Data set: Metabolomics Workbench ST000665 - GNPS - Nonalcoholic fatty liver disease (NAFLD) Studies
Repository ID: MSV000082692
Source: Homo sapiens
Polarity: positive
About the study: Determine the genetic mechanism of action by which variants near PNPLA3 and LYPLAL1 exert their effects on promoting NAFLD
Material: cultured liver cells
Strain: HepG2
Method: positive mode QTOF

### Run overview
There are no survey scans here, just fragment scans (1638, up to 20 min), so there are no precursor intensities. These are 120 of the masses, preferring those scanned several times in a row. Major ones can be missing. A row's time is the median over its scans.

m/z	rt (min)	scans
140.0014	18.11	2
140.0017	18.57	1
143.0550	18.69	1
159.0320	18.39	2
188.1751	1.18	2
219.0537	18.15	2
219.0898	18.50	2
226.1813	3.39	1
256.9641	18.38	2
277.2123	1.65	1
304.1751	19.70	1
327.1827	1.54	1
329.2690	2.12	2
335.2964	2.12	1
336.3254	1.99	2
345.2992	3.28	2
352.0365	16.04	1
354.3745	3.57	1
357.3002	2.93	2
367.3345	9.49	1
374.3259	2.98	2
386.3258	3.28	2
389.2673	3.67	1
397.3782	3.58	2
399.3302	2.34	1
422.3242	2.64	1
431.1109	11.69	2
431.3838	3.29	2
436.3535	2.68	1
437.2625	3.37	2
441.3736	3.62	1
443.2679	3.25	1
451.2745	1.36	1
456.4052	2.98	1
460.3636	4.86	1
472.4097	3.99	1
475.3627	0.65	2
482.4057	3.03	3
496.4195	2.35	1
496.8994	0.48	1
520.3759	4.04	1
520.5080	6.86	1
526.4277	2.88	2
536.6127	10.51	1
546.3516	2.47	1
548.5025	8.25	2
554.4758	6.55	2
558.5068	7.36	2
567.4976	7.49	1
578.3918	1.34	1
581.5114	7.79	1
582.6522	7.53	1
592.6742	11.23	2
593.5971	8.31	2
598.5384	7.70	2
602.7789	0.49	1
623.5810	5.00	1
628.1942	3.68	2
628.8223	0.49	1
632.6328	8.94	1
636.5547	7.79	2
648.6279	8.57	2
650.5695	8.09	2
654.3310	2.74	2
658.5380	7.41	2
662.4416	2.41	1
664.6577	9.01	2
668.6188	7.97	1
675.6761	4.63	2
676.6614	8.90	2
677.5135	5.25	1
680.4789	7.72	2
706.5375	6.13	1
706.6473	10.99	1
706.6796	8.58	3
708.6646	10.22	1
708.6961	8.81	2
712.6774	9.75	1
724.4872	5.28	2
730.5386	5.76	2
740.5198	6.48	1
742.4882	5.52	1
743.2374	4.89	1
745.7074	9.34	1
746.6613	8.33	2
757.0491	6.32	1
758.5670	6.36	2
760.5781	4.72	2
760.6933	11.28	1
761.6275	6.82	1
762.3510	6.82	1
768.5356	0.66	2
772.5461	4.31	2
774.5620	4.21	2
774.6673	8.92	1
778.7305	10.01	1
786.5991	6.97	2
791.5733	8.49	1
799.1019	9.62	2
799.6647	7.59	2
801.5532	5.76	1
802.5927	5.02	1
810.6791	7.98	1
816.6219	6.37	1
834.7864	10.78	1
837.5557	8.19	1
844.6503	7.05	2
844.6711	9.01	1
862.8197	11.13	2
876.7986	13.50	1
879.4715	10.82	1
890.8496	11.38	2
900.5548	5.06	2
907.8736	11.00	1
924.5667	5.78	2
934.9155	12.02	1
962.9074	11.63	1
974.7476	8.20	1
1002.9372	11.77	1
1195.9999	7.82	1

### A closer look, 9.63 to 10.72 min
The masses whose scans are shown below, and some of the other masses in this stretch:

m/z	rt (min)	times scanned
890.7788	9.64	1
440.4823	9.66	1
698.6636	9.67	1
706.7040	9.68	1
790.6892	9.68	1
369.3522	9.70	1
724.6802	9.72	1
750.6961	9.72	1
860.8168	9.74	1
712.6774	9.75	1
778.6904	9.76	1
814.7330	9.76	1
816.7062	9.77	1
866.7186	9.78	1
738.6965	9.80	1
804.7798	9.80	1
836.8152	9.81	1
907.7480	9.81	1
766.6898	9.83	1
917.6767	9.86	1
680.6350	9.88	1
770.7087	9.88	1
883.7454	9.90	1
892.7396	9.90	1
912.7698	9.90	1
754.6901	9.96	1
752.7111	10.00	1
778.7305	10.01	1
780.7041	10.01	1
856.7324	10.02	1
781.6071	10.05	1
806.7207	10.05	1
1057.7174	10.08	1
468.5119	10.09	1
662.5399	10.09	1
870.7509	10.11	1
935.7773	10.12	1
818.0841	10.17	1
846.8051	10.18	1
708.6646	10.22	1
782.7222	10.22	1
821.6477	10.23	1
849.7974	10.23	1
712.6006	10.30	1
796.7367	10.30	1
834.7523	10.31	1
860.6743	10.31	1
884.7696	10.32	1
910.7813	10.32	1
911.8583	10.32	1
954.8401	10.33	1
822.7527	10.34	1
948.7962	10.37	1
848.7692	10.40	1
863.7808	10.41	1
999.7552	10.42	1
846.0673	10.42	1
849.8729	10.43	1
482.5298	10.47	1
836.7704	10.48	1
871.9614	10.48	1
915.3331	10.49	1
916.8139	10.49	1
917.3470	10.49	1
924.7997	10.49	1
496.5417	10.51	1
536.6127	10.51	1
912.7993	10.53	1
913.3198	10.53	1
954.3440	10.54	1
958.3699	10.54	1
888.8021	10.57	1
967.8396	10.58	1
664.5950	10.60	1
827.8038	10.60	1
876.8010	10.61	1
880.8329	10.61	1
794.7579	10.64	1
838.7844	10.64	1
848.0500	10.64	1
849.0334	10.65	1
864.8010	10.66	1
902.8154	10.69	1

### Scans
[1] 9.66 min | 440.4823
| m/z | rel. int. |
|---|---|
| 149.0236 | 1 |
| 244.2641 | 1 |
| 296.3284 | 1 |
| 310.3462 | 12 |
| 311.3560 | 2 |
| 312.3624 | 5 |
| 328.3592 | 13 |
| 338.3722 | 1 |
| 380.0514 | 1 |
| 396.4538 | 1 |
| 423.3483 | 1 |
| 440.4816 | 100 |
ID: The ion is C29H62NO+.
Peak assignments:
  440.4816 precursor
  328.3592 C21H46NO+
  312.3624 C21H46N+
  310.3462 C21H44N+
  244.2641 C15H34NO+

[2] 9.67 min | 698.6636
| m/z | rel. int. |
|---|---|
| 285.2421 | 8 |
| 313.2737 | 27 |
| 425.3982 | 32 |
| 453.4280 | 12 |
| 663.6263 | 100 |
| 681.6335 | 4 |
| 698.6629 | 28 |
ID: Lipid: DG 40:0 (C43H84O5, [M+NH4]+).
Peak assignments:
  698.6629 precursor
  663.6263 C43H83O4+
  453.4280 C29H57O3+
  425.3982 C27H53O3+
  313.2737 C19H37O3+
  285.2421 C17H33O3+

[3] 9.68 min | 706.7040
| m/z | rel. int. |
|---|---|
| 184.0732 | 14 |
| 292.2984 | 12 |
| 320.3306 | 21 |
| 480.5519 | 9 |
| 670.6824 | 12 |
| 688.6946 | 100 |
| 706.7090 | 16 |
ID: Likely formula C46H91NO3 ([M+H]+, ion C46H92NO3+). Likely class: Sphingolipids.
Peak assignments:
  706.7090 precursor
  688.6946 C46H90NO2+
  670.6824 C46H88NO+
  480.5519 C33H70N+
  320.3306 C22H42N+
  292.2984 C20H38N+

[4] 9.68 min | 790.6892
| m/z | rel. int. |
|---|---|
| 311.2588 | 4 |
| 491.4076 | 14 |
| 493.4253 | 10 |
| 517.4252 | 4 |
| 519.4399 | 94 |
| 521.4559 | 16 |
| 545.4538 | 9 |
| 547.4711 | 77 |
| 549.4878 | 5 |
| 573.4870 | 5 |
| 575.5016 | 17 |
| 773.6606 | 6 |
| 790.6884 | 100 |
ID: Level 3: TG 46:3 | C49H88O6 | [M+NH4]+. Sum composition; the individual chains are not resolved.
Peak assignments:
  790.6884 precursor
  773.6606 C49H89O6+
  575.5016 C37H67O4+
  573.4870 C37H65O4+
  549.4878 C35H65O4+
  547.4711 C35H63O4+
  545.4538 C35H61O4+
  521.4559 C33H61O4+
  519.4399 C33H59O4+
  517.4252 C33H57O4+
  493.4253 C31H57O4+
  491.4076 C31H55O4+
  311.2588 C19H35O3+

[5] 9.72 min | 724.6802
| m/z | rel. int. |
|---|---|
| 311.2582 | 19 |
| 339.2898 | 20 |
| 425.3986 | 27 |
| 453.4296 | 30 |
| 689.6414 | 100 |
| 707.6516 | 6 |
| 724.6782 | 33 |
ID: Fragments are those of a diacylglycerol. Mass fits DG 42:1, C45H86O5, as [M+NH4]+.
Peak assignments:
  724.6782 precursor
  707.6516 C45H87O5+
  689.6414 C45H85O4+
  453.4296 C29H57O3+
  425.3986 C27H53O3+
  339.2898 C21H39O3+
  311.2582 C19H35O3+

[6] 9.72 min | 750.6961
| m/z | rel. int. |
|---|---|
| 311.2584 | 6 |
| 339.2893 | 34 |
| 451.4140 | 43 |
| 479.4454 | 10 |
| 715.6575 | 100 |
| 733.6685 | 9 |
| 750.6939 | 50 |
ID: [M+NH4]+ of DG 18:1_26:1, C47H88O5 (rule-based lipid annotation).
Peak assignments:
  750.6939 precursor
  733.6685 C47H89O5+
  715.6575 C47H87O4+
  479.4454 C31H59O3+
  451.4140 C29H55O3+
  339.2893 C21H39O3+
  311.2584 C19H35O3+

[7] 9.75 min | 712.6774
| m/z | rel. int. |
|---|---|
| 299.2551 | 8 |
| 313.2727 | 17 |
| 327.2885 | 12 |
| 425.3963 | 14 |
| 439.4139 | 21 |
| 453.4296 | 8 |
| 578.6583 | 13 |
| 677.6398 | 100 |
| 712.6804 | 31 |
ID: Level 3: DG 41:0 | C44H86O5 | [M+NH4]+.
Peak assignments:
  712.6804 precursor
  578.6583 C40H84N+
  453.4296 C29H57O3+
  439.4139 C28H55O3+
  425.3963 C27H53O3+
  327.2885 C20H39O3+
  313.2727 C19H37O3+

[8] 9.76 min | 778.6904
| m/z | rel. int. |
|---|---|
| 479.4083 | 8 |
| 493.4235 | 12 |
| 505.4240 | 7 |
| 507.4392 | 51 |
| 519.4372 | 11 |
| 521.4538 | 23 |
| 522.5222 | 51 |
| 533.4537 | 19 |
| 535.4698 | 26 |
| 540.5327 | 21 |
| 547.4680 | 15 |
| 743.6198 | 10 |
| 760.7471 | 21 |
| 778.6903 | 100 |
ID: The ion is C48H92NO6+. Likely class: Glycerolipids.
Peak assignments:
  778.6903 precursor
  540.5327 C34H70NO3+
  535.4698 C34H63O4+
  533.4537 C34H61O4+
  522.5222 C34H68NO2+
  521.4538 C33H61O4+
  507.4392 C32H59O4+
  505.4240 C32H57O4+
  493.4235 C31H57O4+
  479.4083 C30H55O4+

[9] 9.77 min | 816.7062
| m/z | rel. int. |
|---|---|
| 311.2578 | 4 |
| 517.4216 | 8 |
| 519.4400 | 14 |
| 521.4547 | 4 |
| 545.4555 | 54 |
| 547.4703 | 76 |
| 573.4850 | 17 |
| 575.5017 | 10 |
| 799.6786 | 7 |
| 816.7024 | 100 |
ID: triacylglycerol; TG 48:4; C51H90O6; [M+NH4]+.
Peak assignments:
  816.7024 precursor
  799.6786 C51H91O6+
  575.5017 C37H67O4+
  573.4850 C37H65O4+
  547.4703 C35H63O4+
  545.4555 C35H61O4+
  521.4547 C33H61O4+
  519.4400 C33H59O4+
  311.2578 C19H35O3+

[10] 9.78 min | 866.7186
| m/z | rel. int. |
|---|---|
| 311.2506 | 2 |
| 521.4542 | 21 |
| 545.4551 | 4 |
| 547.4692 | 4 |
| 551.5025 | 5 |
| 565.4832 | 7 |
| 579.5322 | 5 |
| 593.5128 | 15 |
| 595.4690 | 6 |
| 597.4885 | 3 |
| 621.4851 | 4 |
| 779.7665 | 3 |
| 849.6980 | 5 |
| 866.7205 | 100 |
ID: Lipid: TG 52:7 (C55H92O6, [M+NH4]+).
Peak assignments:
  866.7205 precursor
  849.6980 C55H93O6+
  621.4851 C41H65O4+
  597.4885 C39H65O4+
  595.4690 C39H63O4+
  593.5128 C37H69O5+
  579.5322 C37H71O4+
  565.4832 C35H65O5+
  551.5025 C35H67O4+
  547.4692 C35H63O4+
  545.4551 C35H61O4+
  521.4542 C33H61O4+

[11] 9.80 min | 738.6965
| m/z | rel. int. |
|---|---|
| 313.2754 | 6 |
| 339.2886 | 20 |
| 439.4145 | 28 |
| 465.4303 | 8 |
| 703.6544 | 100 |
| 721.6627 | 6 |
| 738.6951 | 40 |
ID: Level 3: DG 18:1_25:0 | C46H88O5 | [M+NH4]+.
Peak assignments:
  738.6951 precursor
  465.4303 C30H57O3+
  439.4145 C28H55O3+
  339.2886 C21H39O3+
  313.2754 C19H37O3+

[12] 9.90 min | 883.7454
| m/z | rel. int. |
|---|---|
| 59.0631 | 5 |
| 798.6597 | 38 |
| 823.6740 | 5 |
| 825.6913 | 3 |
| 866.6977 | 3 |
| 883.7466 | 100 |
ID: The ion is C55H99N2O6+. This ion alone may not settle the call.
Peak assignments:
  883.7466 precursor
  825.6913 C53H93O6+
  823.6740 C52H89NO6+•
  798.6597 C50H88NO6+

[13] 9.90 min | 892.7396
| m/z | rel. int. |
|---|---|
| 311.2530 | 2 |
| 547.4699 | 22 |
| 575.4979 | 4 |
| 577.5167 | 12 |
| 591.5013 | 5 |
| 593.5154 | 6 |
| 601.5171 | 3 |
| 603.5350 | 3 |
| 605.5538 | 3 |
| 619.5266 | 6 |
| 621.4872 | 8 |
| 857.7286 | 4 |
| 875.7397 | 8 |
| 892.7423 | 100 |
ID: The ion is C57H98NO6+. Likely class: Glycerolipids.
Peak assignments:
  892.7423 precursor
  875.7397 C57H97NO5+•
  857.7286 C57H95NO4+•
  621.4872 C41H65O4+
  619.5266 C39H71O5+
  603.5350 C39H71O4+
  601.5171 C39H69O4+
  593.5154 C37H69O5+
  577.5167 C37H69O4+
  547.4699 C35H63O4+

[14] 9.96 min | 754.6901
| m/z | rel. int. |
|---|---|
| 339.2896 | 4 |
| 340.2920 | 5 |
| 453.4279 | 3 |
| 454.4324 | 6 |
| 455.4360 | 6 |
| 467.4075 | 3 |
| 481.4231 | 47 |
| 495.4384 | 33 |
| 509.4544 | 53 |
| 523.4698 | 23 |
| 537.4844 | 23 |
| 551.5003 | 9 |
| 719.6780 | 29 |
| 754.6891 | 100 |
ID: The ion is C46H92NO6+.
Peak assignments:
  754.6891 precursor
  551.5003 C35H67O4+
  537.4844 C34H65O4+
  523.4698 C33H63O4+
  509.4544 C32H61O4+
  495.4384 C31H59O4+
  481.4231 C30H57O4+
  467.4075 C29H55O4+
  453.4279 C29H57O3+
  339.2896 C21H39O3+

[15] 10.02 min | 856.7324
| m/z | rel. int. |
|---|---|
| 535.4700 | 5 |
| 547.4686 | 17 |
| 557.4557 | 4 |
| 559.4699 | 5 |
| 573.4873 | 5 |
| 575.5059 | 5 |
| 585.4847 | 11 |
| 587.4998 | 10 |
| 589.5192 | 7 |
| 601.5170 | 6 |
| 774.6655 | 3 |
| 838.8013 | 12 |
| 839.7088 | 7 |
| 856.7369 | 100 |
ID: The ion is C54H98NO6+. Likely class: Glycerolipids.
Peak assignments:
  856.7369 precursor
  839.7088 C54H95O6+
  774.6655 C48H88NO6+
  601.5170 C39H69O4+
  589.5192 C38H69O4+
  587.4998 C38H67O4+
  585.4847 C38H65O4+
  575.5059 C37H67O4+
  573.4873 C37H65O4+
  559.4699 C36H63O4+
  557.4557 C36H61O4+
  547.4686 C35H63O4+
  535.4700 C34H63O4+

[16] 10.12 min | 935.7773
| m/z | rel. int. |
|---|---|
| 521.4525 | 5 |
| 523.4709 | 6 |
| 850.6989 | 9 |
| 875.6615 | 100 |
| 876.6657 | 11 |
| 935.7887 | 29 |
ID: Best ion formula, uncertain: C59H103N2O6+. This ion alone may not settle the call. Much of the strong signal is not assigned to this ion.

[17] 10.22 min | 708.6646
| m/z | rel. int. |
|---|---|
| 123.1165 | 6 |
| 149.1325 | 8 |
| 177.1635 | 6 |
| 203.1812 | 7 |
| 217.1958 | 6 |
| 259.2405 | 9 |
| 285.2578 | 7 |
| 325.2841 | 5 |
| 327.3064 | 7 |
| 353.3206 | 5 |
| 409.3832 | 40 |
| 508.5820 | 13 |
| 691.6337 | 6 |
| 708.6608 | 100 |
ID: The ion is C48H86NO2+.
Peak assignments:
  708.6608 precursor
  508.5820 C35H74N+
  409.3832 C30H49+
  353.3206 C26H41+
  327.3064 C24H39+
  285.2578 C21H33+
  259.2405 C19H31+
  217.1958 C16H25+
  177.1635 C13H21+
  149.1325 C11H17+
  123.1165 C9H15+

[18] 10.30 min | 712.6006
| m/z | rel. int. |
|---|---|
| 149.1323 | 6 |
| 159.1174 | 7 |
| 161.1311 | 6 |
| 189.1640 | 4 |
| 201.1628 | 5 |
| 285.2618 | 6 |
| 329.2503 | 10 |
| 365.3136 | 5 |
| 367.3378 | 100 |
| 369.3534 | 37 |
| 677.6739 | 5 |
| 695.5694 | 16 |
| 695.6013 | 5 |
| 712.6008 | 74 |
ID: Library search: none. No confident formula. Fragments with one fitting formula: 159.1174 C12H15+, 149.1323 C11H17+.

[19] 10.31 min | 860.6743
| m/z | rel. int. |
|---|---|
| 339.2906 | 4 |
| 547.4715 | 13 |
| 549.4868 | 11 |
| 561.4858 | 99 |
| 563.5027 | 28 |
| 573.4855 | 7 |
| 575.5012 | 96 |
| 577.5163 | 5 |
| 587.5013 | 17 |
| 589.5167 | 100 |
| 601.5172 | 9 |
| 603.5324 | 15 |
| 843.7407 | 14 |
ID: Best ion formula, uncertain: C55H90NO6+.
Peak assignments:
  603.5324 C39H71O4+
  601.5172 C39H69O4+
  589.5167 C38H69O4+
  587.5013 C38H67O4+
  577.5163 C37H69O4+
  575.5012 C37H67O4+
  573.4855 C37H65O4+
  563.5027 C36H67O4+
  561.4858 C36H65O4+
  549.4868 C35H65O4+
  547.4715 C35H63O4+
  339.2906 C21H39O3+

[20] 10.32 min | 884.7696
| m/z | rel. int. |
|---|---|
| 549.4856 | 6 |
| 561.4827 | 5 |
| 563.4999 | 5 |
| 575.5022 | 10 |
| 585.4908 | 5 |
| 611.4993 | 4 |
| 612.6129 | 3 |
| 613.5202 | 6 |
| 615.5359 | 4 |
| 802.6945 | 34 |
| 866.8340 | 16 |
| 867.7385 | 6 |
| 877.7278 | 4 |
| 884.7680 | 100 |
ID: The ion is C56H102NO6+. Likely class: Glycerolipids.
Peak assignments:
  884.7680 precursor
  867.7385 C56H99O6+
  802.6945 C50H92NO6+
  615.5359 C40H71O4+
  613.5202 C40H69O4+
  612.6129 C42H78NO+
  585.4908 C38H65O4+
  575.5022 C37H67O4+
  563.4999 C36H67O4+
  549.4856 C35H65O4+

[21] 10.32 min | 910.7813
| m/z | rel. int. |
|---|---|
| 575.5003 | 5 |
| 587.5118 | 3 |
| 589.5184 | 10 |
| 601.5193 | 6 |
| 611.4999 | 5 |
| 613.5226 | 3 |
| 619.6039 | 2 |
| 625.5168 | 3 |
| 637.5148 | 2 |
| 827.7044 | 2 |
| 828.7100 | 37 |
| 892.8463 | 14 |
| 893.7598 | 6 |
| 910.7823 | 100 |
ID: The ion is C58H104NO6+.
Peak assignments:
  910.7823 precursor
  893.7598 C58H101O6+
  828.7100 C52H94NO6+
  625.5168 C41H69O4+
  619.6039 C41H79O3+
  613.5226 C40H69O4+
  611.4999 C40H67O4+
  601.5193 C39H69O4+
  589.5184 C38H69O4+
  575.5003 C37H67O4+

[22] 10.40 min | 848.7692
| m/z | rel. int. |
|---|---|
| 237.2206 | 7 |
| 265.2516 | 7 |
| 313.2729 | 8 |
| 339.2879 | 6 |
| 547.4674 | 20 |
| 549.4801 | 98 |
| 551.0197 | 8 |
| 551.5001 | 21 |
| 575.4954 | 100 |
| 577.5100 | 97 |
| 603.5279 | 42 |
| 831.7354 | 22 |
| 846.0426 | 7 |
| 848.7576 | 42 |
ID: The ion is C53H102NO6+.
Peak assignments:
  577.5100 C36H67NO4+•
  575.4954 C36H65NO4+•
  551.5001 C35H67O4+
  339.2879 C21H39O3+
  313.2729 C19H37O3+
  265.2516 C18H33O+
  237.2206 C16H29O+

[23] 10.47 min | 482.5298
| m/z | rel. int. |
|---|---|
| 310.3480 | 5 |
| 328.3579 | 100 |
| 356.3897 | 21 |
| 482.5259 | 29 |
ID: The ion is C32H68NO+.
Peak assignments:
  482.5259 precursor
  356.3897 C23H50NO+
  328.3579 C21H46NO+
  310.3480 C21H44N+

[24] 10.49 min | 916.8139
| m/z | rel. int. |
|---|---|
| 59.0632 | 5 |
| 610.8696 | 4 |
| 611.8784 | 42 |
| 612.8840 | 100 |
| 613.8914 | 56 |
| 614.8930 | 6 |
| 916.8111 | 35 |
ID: Best ion formula, uncertain: C58H108NO6+. What was isolated is the M+2 isotope of that ion.

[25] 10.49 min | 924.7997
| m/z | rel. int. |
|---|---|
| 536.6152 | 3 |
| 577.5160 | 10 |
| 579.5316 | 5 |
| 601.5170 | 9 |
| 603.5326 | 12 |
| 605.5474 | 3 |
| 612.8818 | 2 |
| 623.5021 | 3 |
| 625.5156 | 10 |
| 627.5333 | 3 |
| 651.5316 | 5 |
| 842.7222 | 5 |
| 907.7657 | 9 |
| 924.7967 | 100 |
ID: The ion is C59H106NO6+.
Peak assignments:
  924.7967 precursor
  842.7222 C53H96NO6+
  651.5316 C43H71O4+
  627.5333 C41H71O4+
  625.5156 C41H69O4+
  623.5021 C41H67O4+
  605.5474 C39H73O4+
  603.5326 C39H71O4+
  601.5170 C39H69O4+
  579.5316 C37H71O4+
  577.5160 C37H69O4+
  536.6152 C37H78N+

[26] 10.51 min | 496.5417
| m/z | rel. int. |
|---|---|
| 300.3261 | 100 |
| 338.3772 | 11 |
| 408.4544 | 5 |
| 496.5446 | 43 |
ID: The ion is C33H70NO+.
Peak assignments:
  496.5446 precursor
  408.4544 C28H58N+
  338.3772 C23H48N+
  300.3261 C19H42NO+

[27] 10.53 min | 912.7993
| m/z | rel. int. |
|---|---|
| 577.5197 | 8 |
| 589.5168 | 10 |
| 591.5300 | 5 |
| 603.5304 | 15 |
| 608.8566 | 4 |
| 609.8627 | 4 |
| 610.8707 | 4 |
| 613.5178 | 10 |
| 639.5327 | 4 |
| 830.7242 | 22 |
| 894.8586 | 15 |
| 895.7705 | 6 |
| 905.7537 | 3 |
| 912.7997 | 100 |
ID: The ion is C58H106NO6+.
Peak assignments:
  912.7997 precursor
  895.7705 C58H103O6+
  830.7242 C52H96NO6+
  639.5327 C42H71O4+
  613.5178 C40H69O4+
  589.5168 C38H69O4+
  577.5197 C37H69O4+

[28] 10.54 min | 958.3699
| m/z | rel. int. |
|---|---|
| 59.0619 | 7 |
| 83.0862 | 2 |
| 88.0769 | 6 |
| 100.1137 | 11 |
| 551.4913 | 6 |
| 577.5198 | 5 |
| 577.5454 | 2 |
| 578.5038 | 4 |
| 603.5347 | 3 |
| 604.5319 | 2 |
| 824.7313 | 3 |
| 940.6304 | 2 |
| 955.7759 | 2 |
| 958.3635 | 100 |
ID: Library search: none. No confident formula. Fragments with one fitting formula: 88.0769 C4H10NO+, 83.0862 C6H11+.

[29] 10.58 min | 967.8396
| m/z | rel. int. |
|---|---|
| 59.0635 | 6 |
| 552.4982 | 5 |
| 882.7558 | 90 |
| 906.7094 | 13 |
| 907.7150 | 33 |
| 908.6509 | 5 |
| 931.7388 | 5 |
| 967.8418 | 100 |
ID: The ion is C61H111N2O6+. This ion alone may not settle the call.
Peak assignments:
  967.8418 precursor
  882.7558 C56H100NO6+
  552.4982 C34H66NO4+

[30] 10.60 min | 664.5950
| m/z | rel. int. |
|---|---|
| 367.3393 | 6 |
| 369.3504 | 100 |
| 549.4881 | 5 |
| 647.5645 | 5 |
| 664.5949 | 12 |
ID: Likely formula C45H74O2 ([M+NH4]+, ion C45H78NO2+).
Peak assignments:
  369.3504 C27H45+

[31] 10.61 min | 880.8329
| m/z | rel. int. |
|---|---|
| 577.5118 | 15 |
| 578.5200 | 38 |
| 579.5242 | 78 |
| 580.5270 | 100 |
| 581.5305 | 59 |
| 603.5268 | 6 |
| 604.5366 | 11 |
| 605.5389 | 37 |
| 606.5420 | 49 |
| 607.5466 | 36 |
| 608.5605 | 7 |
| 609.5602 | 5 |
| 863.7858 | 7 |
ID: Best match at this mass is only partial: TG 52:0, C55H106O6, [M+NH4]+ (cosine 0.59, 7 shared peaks). No confident formula.

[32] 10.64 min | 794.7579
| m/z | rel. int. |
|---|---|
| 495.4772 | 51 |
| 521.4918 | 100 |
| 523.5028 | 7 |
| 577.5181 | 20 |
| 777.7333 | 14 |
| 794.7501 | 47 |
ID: Likely formula C50H96O5 ([M+NH4]+, ion C50H100NO5+).
Peak assignments:
  777.7333 C50H97O5+
  521.4918 C34H65O3+
  495.4772 C32H63O3+

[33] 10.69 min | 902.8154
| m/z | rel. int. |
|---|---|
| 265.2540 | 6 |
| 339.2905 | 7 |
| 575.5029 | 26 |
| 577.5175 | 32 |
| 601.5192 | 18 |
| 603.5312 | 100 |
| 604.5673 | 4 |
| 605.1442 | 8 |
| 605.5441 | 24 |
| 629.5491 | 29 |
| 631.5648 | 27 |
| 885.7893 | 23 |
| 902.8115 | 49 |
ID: triacylglycerol; TG 54:3; C57H104O6; [M+NH4]+.
Peak assignments:
  902.8115 precursor
  885.7893 C57H105O6+
  631.5648 C41H75O4+
  629.5491 C41H73O4+
  604.5673 C39H74NO3+
  603.5312 C39H71O4+
  601.5192 C39H69O4+
  577.5175 C37H69O4+
  575.5029 C37H67O4+
  339.2905 C21H39O3+
  265.2540 C18H33O+

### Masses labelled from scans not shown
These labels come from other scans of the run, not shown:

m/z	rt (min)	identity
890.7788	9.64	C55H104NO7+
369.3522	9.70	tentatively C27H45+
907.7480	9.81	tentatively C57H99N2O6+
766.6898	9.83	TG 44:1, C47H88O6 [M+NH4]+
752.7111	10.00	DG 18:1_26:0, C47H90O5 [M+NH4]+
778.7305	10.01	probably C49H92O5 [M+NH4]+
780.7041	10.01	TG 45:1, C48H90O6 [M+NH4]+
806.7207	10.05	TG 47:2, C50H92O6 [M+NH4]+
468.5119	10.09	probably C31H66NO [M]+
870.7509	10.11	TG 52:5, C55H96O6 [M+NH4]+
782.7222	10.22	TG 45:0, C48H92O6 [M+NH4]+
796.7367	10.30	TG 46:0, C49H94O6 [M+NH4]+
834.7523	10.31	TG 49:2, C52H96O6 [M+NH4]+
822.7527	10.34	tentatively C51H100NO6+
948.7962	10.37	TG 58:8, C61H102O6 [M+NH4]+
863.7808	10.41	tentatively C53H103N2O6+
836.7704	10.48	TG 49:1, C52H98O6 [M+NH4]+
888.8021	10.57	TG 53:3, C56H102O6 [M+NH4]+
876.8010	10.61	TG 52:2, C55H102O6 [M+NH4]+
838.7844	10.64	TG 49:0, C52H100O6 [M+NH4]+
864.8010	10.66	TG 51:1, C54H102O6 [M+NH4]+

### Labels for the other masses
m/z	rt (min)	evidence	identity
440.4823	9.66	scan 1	C29H62NO+
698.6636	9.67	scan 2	DG 40:0, C43H84O5 [M+NH4]+
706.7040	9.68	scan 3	probably C46H91NO3 [M+H]+
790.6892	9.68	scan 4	TG 46:3, C49H88O6 [M+NH4]+
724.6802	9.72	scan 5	DG 42:1, C45H86O5 [M+NH4]+
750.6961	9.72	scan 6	DG 18:1_26:1, C47H88O5 [M+NH4]+
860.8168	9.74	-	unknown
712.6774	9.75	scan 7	DG 41:0, C44H86O5 [M+NH4]+
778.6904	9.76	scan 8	C48H92NO6+
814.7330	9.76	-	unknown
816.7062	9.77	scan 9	TG 48:4, C51H90O6 [M+NH4]+
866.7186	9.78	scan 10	TG 52:7, C55H92O6 [M+NH4]+
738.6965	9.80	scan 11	DG 18:1_25:0, C46H88O5 [M+NH4]+
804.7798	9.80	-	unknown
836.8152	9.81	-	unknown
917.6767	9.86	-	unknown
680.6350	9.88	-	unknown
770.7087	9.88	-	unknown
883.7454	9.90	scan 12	probably C55H99N2O6+
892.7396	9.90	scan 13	C57H98NO6+
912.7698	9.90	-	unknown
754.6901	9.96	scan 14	C46H92NO6+
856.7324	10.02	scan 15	C54H98NO6+
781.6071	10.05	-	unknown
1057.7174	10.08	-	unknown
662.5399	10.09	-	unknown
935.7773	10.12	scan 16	tentatively C59H103N2O6+ (the spectrum may be mixed)
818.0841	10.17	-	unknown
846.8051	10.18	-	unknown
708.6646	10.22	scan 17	C48H86NO2+
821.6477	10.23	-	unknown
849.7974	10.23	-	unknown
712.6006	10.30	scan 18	unknown
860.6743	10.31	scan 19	tentatively C55H90NO6+
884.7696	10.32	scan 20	C56H102NO6+
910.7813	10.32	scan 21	C58H104NO6+
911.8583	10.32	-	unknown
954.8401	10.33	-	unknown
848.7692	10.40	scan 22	C53H102NO6+
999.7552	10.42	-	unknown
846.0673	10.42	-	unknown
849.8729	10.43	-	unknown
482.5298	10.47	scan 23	C32H68NO+
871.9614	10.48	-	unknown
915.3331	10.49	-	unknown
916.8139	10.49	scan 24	perhaps an isotope peak of C58H108NO6+
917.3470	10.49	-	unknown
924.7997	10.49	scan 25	C59H106NO6+
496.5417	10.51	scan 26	C33H70NO+
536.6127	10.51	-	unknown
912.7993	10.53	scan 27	C58H106NO6+
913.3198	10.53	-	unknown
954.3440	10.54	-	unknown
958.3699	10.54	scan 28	unknown
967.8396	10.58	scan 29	probably C61H111N2O6+
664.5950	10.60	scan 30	probably C45H74O2 [M+NH4]+
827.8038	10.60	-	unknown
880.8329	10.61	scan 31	unknown
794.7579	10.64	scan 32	probably C50H96O5 [M+NH4]+
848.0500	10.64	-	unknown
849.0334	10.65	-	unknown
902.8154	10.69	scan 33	TG 54:3, C57H104O6 [M+NH4]+